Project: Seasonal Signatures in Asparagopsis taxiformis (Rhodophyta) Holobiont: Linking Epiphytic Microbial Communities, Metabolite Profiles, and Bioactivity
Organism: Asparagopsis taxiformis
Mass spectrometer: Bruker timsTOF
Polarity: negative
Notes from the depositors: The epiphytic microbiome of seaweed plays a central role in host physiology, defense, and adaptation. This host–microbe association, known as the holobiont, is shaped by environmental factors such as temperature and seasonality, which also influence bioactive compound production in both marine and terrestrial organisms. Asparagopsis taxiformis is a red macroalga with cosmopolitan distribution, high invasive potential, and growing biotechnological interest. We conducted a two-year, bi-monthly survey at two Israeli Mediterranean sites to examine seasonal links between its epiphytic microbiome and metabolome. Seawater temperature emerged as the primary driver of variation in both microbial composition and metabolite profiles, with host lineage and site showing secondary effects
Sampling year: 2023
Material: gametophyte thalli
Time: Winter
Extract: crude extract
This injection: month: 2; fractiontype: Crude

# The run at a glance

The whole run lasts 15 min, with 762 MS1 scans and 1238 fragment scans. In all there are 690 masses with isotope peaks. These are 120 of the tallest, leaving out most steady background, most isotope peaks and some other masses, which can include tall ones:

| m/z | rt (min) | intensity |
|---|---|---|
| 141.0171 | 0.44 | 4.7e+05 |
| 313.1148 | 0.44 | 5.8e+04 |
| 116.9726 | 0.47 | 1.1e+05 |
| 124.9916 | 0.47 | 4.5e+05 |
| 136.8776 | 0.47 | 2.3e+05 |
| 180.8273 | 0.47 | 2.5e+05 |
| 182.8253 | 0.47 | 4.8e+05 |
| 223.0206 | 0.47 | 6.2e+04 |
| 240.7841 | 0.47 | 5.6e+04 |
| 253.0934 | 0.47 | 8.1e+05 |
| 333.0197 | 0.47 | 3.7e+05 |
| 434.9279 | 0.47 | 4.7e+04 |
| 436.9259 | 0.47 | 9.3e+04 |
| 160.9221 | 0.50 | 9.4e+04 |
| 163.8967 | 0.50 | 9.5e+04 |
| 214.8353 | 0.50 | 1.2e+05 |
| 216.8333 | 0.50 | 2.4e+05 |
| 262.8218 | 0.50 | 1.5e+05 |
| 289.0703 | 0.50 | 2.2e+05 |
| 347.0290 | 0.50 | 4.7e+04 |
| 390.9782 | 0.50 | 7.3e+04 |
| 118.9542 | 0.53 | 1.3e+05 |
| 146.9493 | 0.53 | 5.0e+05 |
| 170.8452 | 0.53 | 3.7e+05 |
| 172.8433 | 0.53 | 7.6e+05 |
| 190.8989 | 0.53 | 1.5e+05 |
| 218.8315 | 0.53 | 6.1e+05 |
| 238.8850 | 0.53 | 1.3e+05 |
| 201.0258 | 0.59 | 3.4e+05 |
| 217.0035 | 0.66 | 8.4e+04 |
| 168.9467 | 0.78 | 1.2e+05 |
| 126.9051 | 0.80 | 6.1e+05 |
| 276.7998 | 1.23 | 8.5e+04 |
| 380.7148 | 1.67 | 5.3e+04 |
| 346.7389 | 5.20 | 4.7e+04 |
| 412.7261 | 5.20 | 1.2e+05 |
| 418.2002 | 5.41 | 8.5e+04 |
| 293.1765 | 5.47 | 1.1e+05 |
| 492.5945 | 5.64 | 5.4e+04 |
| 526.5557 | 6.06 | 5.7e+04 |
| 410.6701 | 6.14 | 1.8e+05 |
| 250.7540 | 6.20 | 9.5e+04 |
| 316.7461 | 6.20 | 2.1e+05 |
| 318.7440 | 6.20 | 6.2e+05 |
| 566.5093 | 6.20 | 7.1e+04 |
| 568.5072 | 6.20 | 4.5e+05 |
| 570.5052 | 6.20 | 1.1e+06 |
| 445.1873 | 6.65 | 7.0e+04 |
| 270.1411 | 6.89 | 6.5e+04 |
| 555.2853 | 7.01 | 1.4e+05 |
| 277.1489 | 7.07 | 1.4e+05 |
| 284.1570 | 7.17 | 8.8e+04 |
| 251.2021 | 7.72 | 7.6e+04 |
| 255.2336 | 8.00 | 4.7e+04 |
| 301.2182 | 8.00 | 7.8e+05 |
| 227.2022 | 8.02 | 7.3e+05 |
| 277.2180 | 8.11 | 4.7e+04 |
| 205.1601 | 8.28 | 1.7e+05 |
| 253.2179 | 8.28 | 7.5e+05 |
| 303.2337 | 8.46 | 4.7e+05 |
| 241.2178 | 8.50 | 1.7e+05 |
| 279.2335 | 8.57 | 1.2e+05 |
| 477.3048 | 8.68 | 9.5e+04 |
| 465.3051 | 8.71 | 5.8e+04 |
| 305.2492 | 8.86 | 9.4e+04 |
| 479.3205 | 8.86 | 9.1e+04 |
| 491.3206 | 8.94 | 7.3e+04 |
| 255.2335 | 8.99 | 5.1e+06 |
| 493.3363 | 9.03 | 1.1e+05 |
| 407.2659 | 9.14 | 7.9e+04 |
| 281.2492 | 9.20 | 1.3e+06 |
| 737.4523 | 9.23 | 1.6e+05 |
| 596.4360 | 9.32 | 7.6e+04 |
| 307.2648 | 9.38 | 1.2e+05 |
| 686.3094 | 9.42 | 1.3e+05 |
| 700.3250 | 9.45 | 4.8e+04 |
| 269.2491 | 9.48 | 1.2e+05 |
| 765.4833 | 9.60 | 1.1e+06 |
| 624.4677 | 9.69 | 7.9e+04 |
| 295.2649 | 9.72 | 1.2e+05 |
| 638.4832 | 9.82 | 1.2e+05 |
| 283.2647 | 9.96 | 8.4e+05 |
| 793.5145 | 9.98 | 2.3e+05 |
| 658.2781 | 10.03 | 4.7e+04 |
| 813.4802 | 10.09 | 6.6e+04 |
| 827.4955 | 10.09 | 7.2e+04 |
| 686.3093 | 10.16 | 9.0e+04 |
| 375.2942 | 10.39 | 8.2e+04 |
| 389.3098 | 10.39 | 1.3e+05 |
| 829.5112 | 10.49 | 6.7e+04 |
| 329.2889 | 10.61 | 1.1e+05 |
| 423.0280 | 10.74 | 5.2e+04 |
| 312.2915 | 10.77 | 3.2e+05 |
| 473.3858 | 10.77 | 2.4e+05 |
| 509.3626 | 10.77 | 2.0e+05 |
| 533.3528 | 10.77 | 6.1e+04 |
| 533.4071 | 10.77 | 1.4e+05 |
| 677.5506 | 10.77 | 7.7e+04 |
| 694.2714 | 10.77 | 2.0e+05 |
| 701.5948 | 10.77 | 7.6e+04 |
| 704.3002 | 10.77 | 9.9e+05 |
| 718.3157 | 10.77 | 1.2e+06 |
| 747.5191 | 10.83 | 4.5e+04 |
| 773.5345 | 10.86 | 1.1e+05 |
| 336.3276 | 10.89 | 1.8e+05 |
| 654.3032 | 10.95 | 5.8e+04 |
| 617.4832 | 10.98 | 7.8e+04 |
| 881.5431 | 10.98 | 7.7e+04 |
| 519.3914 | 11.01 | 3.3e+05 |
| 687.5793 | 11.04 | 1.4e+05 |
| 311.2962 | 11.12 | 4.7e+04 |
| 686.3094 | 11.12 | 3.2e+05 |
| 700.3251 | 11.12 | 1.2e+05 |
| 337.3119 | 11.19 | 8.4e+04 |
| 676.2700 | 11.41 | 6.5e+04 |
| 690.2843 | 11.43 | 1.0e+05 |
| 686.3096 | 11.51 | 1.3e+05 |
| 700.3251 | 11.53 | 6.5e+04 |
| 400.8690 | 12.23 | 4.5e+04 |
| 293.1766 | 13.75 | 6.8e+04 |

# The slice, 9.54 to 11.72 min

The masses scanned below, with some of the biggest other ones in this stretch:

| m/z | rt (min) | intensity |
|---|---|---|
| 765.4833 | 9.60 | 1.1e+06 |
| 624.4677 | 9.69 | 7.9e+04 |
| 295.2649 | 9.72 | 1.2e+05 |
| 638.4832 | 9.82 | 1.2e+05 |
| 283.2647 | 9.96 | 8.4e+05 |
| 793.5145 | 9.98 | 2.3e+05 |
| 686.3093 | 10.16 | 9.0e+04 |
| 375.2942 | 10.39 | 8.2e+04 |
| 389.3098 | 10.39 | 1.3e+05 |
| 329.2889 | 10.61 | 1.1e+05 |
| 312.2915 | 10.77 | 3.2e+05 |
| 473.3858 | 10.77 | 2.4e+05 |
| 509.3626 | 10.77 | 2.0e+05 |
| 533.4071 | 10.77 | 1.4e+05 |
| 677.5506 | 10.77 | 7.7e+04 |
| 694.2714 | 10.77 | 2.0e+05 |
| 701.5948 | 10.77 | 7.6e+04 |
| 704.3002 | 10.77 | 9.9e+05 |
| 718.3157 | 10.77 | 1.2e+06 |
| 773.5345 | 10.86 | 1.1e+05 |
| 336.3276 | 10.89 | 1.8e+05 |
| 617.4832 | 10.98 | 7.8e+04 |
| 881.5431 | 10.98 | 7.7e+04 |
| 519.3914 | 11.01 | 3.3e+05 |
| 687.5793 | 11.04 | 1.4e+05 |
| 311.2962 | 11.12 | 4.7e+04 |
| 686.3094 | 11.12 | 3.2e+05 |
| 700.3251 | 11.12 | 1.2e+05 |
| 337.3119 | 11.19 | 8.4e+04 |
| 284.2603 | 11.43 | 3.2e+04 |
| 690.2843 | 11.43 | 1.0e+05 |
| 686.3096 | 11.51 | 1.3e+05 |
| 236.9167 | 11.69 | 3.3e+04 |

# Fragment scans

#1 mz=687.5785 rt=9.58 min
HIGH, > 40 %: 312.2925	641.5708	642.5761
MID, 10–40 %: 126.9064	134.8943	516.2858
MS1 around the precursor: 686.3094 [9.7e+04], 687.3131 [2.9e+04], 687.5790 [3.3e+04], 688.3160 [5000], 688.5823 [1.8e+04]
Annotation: Best ion formula, uncertain: C40H79O8-. This scan alone may not settle the call. The spectrum may be mixed.

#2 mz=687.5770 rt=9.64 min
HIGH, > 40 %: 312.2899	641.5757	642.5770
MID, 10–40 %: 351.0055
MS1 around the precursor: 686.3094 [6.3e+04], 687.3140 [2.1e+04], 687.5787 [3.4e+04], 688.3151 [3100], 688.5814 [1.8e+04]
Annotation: Best ion formula, uncertain: C40H79O8-. This scan alone may not settle the call.

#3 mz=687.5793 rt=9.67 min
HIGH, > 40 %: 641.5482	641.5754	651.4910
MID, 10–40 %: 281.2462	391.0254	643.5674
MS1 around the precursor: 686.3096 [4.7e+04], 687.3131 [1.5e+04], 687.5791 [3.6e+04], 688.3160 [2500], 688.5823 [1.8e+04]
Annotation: Best ion formula, uncertain: C40H79O8-. This scan alone may not settle the call. Some main peaks are unassigned, so the spectrum may be mixed.

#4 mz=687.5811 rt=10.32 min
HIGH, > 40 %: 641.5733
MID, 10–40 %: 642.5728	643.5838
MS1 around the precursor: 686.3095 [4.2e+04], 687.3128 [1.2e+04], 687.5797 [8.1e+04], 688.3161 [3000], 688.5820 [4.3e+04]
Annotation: Reads as inorganic or metal-containing ion. (p = 0.80)

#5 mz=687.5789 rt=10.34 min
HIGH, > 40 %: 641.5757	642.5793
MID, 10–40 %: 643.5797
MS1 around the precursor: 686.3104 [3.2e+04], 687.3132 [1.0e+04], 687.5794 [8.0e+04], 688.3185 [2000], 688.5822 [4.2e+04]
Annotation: Reads as inorganic or metal-containing ion. (p = 0.80)

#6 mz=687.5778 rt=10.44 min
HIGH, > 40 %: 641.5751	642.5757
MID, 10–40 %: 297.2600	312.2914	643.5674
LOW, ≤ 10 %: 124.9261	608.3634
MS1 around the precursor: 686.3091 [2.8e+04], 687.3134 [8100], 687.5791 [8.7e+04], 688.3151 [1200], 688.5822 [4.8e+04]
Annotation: Reads as inorganic or metal-containing ion. (p = 0.80)

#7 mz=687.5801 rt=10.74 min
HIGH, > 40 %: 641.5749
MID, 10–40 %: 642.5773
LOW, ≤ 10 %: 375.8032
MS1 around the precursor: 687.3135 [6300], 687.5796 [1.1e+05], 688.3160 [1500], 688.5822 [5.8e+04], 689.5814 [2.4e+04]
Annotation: Best ion formula, uncertain: C40H79O8-. This scan alone may not settle the call. (p = 0.78).
Fragment ions:
  641.5749 C39H77O6- loss of CH2O2

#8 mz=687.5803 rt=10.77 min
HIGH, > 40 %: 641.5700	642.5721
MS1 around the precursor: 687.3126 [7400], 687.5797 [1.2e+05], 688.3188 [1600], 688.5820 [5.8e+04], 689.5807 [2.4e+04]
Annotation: Best ion formula, uncertain: C40H79O8-. This scan alone may not settle the call.

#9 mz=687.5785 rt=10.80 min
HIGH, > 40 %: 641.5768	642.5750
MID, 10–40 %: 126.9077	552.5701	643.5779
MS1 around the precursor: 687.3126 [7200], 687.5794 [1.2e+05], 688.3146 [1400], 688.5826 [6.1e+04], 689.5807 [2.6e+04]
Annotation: Reads as inorganic or metal-containing ion. (p = 0.80)

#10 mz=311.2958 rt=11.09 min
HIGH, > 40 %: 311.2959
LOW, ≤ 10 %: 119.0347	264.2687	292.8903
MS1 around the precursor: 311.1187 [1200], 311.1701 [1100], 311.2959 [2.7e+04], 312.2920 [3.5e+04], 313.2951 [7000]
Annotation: The ion is C20H39O2-.

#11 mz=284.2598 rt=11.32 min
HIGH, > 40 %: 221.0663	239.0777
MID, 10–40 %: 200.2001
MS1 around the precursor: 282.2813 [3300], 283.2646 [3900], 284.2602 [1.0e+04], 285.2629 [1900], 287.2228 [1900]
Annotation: Best ion formula, uncertain: C17H34NO2-. This scan alone may not settle the call. Some main peaks are unassigned, so the spectrum may be mixed.

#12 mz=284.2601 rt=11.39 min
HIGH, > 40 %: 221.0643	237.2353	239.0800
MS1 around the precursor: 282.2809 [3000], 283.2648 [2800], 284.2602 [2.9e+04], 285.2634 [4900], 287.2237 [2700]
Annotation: Best ion formula, uncertain: C17H34NO2-. Some main peaks are unassigned, so the spectrum may be mixed.

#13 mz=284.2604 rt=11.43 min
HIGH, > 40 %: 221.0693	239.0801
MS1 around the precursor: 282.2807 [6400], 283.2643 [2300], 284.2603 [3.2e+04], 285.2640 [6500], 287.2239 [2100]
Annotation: Best ion formula, uncertain: C17H34NO2-. This scan alone may not settle the call. Some main peaks are unassigned, so the spectrum may be mixed.

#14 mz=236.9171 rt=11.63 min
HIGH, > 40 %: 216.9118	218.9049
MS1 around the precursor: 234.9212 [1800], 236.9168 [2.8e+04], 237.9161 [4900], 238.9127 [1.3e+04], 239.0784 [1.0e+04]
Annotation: Reads as inorganic or metal-containing ion. This scan alone may not settle the call. (p = 0.77)

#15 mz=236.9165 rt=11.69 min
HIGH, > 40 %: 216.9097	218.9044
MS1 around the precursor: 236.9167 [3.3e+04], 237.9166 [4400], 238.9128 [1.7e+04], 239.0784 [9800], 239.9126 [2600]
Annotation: Reads as inorganic or metal-containing ion. This scan alone may not settle the call. (p = 0.78)

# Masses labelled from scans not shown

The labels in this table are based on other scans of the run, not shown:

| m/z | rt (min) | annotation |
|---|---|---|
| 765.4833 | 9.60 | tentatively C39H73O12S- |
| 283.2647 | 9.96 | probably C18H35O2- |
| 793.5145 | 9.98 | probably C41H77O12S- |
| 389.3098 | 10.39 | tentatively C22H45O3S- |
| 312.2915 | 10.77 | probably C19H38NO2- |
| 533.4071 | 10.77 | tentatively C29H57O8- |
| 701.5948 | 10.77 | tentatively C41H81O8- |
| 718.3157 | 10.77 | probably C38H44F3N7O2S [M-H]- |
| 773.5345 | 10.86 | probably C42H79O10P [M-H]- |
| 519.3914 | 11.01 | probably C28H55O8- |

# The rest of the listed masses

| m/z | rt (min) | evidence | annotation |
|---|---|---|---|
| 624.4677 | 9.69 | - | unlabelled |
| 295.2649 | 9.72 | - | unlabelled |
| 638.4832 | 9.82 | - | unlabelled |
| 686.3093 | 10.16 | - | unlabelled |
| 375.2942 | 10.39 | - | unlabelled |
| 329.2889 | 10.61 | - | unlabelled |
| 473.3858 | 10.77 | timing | probably [M-H]- of the molecule that gives 533.4071 (tentatively C27H54O6) |
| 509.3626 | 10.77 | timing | probably [M+Cl]- of the molecule that gives 533.4071 (tentatively C27H54O6) |
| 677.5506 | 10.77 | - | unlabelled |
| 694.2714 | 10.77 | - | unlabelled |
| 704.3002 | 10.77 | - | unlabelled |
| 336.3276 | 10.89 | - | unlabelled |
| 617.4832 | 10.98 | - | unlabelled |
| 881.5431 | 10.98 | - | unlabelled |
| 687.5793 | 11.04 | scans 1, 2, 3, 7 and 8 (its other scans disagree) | tentatively C40H79O8- (the spectrum may be mixed) |
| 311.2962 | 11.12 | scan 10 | probably C20H39O2- |
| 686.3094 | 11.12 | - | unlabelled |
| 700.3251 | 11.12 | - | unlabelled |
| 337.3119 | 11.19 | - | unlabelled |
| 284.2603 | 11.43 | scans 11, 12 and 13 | tentatively C17H34NO2- (the spectrum may be mixed) |
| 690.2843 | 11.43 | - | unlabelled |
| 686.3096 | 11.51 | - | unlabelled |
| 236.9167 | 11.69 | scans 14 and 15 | probably an inorganic or metal-containing ion |

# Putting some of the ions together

- At 10.77 min, 3 masses probably come from one molecule, C27H54O6: 533.4071 [M+CH3COO]-, 473.3858 [M-H]- and 509.3626 [M+Cl]-.